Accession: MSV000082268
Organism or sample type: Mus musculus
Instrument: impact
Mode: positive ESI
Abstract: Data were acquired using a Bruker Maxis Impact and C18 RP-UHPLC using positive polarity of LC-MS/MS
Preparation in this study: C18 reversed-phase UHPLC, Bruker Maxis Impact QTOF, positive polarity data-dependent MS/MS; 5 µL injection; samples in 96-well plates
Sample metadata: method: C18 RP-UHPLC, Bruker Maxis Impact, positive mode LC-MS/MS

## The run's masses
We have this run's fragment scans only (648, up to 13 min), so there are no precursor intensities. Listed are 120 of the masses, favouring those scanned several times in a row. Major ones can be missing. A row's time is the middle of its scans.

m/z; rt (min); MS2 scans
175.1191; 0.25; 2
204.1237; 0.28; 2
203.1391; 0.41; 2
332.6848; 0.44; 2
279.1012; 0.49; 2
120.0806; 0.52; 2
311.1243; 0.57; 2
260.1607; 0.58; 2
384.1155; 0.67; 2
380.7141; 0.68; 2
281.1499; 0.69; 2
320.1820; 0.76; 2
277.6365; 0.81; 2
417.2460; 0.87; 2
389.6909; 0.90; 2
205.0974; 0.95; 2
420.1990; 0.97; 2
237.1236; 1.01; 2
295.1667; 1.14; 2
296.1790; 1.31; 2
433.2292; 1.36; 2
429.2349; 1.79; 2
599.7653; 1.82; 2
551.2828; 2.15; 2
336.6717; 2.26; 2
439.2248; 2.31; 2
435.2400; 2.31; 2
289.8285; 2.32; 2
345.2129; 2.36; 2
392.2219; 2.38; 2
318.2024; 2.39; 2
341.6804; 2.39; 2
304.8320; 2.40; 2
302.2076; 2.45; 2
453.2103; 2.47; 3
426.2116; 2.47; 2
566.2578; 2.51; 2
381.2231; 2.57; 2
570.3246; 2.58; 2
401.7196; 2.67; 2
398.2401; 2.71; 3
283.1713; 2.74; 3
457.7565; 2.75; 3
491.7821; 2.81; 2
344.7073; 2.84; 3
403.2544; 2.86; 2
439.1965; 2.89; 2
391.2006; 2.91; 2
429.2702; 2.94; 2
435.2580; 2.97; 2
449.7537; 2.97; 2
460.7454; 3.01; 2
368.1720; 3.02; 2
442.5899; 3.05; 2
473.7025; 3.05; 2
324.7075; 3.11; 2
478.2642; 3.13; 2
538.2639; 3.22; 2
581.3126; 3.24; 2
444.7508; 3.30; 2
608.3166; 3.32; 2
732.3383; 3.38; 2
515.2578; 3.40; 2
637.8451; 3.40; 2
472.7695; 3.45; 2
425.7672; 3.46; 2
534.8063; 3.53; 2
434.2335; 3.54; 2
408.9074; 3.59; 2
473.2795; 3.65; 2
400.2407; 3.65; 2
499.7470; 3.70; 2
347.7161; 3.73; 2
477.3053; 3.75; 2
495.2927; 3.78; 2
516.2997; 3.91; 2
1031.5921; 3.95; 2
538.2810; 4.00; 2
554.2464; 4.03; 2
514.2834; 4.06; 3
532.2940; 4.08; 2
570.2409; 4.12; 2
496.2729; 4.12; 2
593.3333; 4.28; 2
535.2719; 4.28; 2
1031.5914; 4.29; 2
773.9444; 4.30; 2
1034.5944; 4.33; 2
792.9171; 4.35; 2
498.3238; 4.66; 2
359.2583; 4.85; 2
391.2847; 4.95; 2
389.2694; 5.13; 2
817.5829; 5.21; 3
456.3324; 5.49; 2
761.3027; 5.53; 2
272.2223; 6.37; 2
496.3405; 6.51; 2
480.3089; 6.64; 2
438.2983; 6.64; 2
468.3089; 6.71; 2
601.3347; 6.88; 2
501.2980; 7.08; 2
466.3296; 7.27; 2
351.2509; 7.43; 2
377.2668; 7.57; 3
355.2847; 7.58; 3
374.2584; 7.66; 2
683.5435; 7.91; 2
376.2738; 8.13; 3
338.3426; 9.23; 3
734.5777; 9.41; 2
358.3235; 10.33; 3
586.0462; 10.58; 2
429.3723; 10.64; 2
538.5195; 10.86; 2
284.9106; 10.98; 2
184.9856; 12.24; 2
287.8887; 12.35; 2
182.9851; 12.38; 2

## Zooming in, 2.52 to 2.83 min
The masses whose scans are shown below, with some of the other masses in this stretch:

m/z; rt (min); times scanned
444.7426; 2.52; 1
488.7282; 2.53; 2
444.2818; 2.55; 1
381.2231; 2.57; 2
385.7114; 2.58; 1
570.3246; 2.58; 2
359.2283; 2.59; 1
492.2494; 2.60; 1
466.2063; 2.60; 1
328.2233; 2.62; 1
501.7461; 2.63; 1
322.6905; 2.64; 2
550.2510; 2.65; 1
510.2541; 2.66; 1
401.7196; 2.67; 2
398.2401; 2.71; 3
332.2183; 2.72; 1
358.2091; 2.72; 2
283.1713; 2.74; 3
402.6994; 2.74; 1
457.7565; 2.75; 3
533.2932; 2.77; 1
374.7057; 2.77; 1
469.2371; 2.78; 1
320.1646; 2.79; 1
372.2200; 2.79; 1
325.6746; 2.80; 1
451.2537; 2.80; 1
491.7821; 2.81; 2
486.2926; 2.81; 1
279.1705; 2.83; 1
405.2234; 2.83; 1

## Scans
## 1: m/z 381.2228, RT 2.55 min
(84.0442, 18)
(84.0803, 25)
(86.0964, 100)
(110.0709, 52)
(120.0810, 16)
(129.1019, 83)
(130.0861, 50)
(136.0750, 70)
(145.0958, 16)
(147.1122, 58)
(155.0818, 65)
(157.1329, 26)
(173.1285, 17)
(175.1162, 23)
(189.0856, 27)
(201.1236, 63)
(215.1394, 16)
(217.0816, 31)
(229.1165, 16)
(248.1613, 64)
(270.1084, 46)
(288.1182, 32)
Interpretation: Fragments with one fitting formula: 157.1329 C8H17N2O+, 130.0861 C6H12NO2+, 110.0709 C5H8N3+, 86.0964 C5H12N+, 84.0803 C5H10N+. Formula: undetermined. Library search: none.

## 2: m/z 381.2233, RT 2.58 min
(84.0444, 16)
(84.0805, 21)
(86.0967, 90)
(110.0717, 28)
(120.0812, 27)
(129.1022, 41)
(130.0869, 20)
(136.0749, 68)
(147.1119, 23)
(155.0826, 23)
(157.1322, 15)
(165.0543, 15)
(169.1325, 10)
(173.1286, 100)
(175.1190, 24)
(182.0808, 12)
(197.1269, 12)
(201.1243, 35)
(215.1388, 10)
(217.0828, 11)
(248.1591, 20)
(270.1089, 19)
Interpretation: Fragments with one fitting formula: 173.1286 C8H17N2O2+, 86.0967 C5H12N+, 84.0805 C5H10N+, 84.0444 C4H6NO+. Formula: undetermined. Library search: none.

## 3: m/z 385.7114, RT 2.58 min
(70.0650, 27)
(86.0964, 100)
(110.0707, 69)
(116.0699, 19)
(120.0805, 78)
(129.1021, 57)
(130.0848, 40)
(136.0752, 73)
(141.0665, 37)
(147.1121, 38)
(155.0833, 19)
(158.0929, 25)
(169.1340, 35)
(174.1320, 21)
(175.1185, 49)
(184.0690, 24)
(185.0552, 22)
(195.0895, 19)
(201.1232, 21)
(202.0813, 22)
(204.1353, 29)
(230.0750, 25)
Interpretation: Fragments with one fitting formula: 136.0752 C8H10NO+, 116.0699 C5H10NO2+, 110.0707 C5H8N3+, 86.0964 C5H12N+, 70.0650 C4H8N+. Formula: undetermined. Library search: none.

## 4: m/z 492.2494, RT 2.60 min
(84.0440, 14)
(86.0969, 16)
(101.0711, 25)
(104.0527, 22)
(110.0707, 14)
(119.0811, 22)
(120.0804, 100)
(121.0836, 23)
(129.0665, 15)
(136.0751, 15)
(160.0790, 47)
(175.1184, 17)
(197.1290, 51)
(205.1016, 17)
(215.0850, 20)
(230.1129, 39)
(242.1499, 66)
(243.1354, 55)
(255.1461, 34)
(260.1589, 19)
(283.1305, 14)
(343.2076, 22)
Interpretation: Likely formula C20H37N5O7S ([M+H]+, ion C20H38N5O7S+). Estimated probability 0.71.
Candidates for C20H37N5O7S [M+H]+, with the chance of each:
- CSCCC(N)C(=O)NC(C(=O)NC(CCC(N)=O)C(=O)NC(CC(C)C)C(=O)O)C(C)O (in silico), p=8%
- CCC(C)C(NC(=O)C(CCC(N)=O)NC(=O)C(NC(=O)C(N)CCSC)C(C)O)C(=O)O (in silico), p=4%
- something else, p=88%

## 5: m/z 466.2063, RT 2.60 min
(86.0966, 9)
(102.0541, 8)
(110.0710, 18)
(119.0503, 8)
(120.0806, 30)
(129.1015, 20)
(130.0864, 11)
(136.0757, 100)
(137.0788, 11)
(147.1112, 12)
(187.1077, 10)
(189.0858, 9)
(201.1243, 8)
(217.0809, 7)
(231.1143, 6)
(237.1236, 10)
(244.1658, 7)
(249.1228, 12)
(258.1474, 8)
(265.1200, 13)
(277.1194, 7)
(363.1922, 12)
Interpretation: Fragments with one fitting formula: 136.0757 C8H10NO+, 130.0864 C6H12NO2+, 110.0710 C5H8N3+, 102.0541 C4H8NO2+, 86.0966 C5H12N+. Tentative formulas, best first: C22H29N5NaO5+, score 0.13. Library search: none.

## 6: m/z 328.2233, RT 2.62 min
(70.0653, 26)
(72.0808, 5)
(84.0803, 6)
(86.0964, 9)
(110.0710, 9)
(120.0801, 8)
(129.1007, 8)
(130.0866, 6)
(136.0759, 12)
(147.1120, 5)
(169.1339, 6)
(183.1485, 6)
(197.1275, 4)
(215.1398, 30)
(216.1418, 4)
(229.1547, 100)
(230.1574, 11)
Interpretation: [M+H]+ of C16H29N3O4; a weak lead is CCC(C)C(NC(=O)C1CCCN1C(=O)C(N)C(C)C)C(=O)O or something close to it. Estimated probability 0.52.
Candidates for C16H29N3O4 [M+H]+, with the chance of each:
- CCC(C)C(NC(=O)C1CCCN1C(=O)C(N)C(C)C)C(=O)O, p=32%
- Diprotin B, CC(C)CC(NC(=O)C1CCCN1C(=O)C(N)C(C)C)C(=O)O, p=21%
- Ile-Pro-Val, CCC(C)C(N)C(=O)N1CCCC1C(=O)NC(C(=O)O)C(C)C, p=4%
- something else, p=43%

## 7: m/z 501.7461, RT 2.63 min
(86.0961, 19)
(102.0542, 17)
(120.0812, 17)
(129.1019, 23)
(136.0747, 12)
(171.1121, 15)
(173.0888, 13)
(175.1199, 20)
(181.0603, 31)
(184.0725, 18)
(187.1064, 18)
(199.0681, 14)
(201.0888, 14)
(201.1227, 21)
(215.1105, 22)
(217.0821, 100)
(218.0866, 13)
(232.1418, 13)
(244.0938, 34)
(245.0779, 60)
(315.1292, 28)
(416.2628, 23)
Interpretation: Fragments with one fitting formula: 102.0542 C4H8NO2+, 86.0961 C5H12N+. Formula: undetermined. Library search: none.

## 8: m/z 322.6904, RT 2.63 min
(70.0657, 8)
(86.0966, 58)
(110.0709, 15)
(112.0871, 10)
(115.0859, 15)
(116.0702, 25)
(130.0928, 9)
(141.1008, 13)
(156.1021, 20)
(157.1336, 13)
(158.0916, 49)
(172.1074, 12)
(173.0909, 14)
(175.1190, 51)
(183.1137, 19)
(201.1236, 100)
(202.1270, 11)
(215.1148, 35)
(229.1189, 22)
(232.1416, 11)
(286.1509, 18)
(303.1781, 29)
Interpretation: Fragments with one fitting formula: 116.0702 C5H10NO2+, 115.0859 C5H11N2O+, 110.0709 C5H8N3+, 86.0966 C5H12N+. Formula: undetermined. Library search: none.

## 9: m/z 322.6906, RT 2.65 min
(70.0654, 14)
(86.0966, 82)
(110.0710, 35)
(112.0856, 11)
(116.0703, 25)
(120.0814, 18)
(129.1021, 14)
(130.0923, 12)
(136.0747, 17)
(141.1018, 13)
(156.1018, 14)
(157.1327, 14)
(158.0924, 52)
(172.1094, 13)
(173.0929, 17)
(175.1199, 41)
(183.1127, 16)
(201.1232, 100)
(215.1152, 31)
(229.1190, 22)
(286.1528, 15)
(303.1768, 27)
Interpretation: Fragments with one fitting formula: 116.0703 C5H10NO2+, 110.0710 C5H8N3+, 86.0966 C5H12N+, 70.0654 C4H8N+. Formula: undetermined. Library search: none.

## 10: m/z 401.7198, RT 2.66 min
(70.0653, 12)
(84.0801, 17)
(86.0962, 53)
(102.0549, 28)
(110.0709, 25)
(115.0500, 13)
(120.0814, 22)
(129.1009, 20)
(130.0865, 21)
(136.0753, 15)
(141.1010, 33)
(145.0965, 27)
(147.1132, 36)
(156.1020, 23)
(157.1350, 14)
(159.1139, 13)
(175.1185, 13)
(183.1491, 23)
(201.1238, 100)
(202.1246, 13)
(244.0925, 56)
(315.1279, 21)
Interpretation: Fragments with one fitting formula: 156.1020 C8H14NO2+, 145.0965 C6H13N2O2+, 110.0709 C5H8N3+, 102.0549 C4H8NO2+, 86.0962 C5H12N+. Formula: undetermined. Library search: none.

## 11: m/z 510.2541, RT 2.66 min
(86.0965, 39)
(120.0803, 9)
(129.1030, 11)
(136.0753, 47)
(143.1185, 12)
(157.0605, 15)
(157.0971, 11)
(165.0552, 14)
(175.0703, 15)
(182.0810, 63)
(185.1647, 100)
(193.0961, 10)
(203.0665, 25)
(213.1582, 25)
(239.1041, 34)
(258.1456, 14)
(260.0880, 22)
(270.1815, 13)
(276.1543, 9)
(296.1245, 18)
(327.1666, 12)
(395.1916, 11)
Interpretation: Likely formula C21H37N5O8 ([M+Na]+, ion C21H37N5NaO8+). This ion alone may not settle the call. Estimated probability 0.75.

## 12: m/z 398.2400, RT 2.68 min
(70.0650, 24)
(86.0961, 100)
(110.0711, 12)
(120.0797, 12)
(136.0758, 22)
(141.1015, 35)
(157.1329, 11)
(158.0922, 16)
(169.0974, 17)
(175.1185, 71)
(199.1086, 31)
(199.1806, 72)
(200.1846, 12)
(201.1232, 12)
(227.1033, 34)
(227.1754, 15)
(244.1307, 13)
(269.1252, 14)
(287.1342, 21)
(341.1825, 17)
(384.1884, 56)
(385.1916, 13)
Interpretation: Tentative composition C18H32N5O5+. This spectrum alone may not be enough to confirm it. Estimated probability 0.65.

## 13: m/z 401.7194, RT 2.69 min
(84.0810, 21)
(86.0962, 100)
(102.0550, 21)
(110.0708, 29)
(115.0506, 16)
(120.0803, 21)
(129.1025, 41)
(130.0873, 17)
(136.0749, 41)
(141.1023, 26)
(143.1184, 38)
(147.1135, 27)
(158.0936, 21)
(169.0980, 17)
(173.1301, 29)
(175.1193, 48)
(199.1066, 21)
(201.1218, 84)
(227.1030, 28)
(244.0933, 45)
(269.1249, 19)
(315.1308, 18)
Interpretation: Fragments with one fitting formula: 141.1023 C7H13N2O+, 110.0708 C5H8N3+, 102.0550 C4H8NO2+, 86.0962 C5H12N+, 84.0810 C5H10N+. Formula: undetermined. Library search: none.

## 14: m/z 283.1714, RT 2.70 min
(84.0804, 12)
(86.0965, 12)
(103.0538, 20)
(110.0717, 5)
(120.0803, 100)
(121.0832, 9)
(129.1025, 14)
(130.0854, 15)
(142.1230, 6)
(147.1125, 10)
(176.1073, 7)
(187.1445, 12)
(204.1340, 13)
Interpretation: Formula: undetermined. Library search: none.

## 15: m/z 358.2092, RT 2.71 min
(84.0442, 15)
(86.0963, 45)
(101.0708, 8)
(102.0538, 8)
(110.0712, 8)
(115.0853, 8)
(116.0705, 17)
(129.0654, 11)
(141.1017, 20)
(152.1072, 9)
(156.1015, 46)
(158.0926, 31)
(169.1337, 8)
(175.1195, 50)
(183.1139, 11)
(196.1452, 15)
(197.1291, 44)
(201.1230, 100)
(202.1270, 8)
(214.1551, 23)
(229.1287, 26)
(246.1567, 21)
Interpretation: Tentative composition C15H28N5O5+. This spectrum alone may not be enough to confirm it. Estimated probability 0.58.

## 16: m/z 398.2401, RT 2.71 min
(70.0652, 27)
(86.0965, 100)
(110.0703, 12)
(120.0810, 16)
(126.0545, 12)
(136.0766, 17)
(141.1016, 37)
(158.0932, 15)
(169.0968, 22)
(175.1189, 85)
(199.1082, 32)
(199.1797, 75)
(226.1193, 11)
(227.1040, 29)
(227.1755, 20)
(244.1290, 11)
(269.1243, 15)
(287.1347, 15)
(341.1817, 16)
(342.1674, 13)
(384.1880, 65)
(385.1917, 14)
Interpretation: Fragments with one fitting formula: 169.0968 C8H13N2O2+, 141.1016 C7H13N2O+, 126.0545 C6H8NO2+, 86.0965 C5H12N+, 70.0652 C4H8N+. Tentative formulas, best first: C18H32N5O5+, score 0.12. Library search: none.

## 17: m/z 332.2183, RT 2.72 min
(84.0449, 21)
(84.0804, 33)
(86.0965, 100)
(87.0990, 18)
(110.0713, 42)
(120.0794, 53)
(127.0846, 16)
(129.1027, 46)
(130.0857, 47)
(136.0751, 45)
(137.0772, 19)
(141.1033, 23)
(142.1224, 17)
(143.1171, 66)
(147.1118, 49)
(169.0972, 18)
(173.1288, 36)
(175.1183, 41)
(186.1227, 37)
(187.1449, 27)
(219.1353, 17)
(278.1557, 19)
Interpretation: Likely formula C15H29N3O5 ([M+H]+, ion C15H30N3O5+). Estimated probability 0.72.
Candidates for C15H29N3O5 [M+H]+, with the chance of each:
- Leu-Thr-Val, CC(C)CC(N)C(=O)NC(C(=O)NC(C(=O)O)C(C)C)C(C)O, p=8%
- Ser-Ile-Ile, CCC(C)C(NC(=O)C(NC(=O)C(N)CO)C(C)CC)C(=O)O, p=6%
- CCC(C)C(NC(=O)C(C)O)C(=O)NC(CCCCN)C(=O)O (in silico), p=6%
- Ile-Ser-Ile, CCC(C)C(N)C(=O)NC(CO)C(=O)NC(C(=O)O)C(C)CC, p=6%
- something else, p=74%

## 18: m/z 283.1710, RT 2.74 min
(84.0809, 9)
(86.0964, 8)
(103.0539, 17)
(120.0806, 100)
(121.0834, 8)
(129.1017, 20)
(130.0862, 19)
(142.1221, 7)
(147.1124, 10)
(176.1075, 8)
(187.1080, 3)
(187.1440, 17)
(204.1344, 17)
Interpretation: Formula: undetermined. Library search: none.

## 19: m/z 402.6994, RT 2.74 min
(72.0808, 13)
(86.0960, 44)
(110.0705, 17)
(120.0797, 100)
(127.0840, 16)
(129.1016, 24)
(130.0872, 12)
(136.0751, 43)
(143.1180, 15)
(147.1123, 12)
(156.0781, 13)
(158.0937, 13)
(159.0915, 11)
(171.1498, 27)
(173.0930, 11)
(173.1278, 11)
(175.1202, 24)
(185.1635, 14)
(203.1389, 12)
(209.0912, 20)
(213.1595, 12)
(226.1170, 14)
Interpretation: Fragments with one fitting formula: 143.1180 C7H15N2O+, 136.0751 C8H10NO+, 110.0705 C5H8N3+, 86.0960 C5H12N+, 72.0808 C4H10N+. Formula: undetermined. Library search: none.

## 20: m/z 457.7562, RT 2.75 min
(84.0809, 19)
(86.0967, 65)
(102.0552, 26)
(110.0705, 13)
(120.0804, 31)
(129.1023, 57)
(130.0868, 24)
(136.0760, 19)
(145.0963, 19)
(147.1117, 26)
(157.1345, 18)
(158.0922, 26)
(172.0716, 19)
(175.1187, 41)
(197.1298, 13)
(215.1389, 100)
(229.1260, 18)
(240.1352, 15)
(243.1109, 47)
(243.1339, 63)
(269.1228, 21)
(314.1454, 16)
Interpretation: Fragments with one fitting formula: 158.0922 C6H12N3O2+, 145.0963 C6H13N2O2+, 102.0552 C4H8NO2+, 86.0967 C5H12N+, 84.0809 C5H10N+. Formula: undetermined. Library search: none.

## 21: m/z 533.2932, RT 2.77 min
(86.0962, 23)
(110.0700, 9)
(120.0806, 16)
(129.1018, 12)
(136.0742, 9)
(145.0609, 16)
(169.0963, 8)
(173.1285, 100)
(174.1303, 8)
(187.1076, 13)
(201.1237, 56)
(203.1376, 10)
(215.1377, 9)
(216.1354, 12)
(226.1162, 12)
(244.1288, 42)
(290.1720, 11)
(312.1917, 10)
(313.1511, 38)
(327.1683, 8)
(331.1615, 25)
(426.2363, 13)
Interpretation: Likely formula C22H40N6O9 ([M+H]+, ion C22H41N6O9+). Estimated probability 0.75.

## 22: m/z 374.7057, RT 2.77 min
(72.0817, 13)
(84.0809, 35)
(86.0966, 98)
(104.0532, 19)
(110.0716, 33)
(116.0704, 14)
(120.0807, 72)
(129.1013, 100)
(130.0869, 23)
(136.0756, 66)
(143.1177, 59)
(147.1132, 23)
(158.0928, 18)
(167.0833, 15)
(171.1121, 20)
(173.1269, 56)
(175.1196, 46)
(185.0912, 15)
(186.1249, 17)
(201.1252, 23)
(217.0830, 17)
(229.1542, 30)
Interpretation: Fragments with one fitting formula: 143.1177 C7H15N2O+, 136.0756 C8H10NO+, 116.0704 C5H10NO2+, 86.0966 C5H12N+, 84.0809 C5H10N+. Formula: undetermined. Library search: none.

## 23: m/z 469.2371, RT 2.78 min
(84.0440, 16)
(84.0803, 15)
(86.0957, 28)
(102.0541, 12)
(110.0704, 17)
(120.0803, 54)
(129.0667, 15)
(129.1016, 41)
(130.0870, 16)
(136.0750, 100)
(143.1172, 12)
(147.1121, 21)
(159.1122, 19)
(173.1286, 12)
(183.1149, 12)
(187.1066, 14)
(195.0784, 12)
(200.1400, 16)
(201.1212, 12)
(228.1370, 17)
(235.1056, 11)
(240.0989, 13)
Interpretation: Fragments with one fitting formula: 173.1286 C8H17N2O2+, 159.1122 C7H15N2O2+, 86.0957 C5H12N+, 84.0803 C5H10N+, 84.0440 C4H6NO+. Formula: undetermined. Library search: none.

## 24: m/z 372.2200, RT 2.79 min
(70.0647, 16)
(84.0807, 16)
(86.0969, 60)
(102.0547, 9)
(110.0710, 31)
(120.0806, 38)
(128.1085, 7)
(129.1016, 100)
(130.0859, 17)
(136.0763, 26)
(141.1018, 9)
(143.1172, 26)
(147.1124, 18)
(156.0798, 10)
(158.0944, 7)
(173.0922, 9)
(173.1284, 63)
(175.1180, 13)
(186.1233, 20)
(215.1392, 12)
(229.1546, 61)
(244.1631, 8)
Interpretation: Fragments with one fitting formula: 173.1284 C8H17N2O2+, 130.0859 C6H12NO2+, 110.0710 C5H8N3+, 84.0807 C5H10N+, 70.0647 C4H8N+. Formula: undetermined. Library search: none.

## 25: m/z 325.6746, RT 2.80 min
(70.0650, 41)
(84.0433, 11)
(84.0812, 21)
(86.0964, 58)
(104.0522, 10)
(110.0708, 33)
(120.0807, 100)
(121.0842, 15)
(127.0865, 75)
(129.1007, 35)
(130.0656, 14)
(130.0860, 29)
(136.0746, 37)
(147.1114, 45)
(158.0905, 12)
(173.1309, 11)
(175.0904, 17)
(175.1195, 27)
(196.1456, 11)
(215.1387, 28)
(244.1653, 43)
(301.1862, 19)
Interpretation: Fragments with one fitting formula: 110.0708 C5H8N3+, 86.0964 C5H12N+, 84.0812 C5H10N+, 70.0650 C4H8N+. Formula: undetermined. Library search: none.

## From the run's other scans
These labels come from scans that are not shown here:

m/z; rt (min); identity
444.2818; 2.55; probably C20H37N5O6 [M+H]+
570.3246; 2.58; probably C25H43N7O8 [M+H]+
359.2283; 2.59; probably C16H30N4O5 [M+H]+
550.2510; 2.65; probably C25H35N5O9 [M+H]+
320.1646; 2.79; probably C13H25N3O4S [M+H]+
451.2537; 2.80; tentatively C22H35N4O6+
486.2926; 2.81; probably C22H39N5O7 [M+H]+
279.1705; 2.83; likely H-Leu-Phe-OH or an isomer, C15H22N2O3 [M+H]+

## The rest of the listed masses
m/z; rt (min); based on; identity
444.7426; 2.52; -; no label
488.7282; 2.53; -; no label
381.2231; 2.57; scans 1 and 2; no label
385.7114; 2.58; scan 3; no label
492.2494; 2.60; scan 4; probably C20H37N5O7S [M+H]+
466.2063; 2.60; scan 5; no label
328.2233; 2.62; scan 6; tentatively CCC(C)C(NC(=O)C1CCCN1C(=O)C(N)C(C)C)C(=O)O or an isomer, C16H29N3O4 [M+H]+
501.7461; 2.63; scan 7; no label
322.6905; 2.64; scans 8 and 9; no label
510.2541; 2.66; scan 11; probably C21H37N5O8 [M+Na]+
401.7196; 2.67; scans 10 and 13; no label
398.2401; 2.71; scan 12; tentatively C18H32N5O5+
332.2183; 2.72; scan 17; probably C15H29N3O5 [M+H]+
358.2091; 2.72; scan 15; tentatively C15H28N5O5+
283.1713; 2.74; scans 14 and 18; no label
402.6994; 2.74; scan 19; no label
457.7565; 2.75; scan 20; no label
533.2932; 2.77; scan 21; probably C22H40N6O9 [M+H]+
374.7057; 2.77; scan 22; no label
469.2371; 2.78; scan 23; no label
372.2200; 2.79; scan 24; no label
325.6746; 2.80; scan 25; no label
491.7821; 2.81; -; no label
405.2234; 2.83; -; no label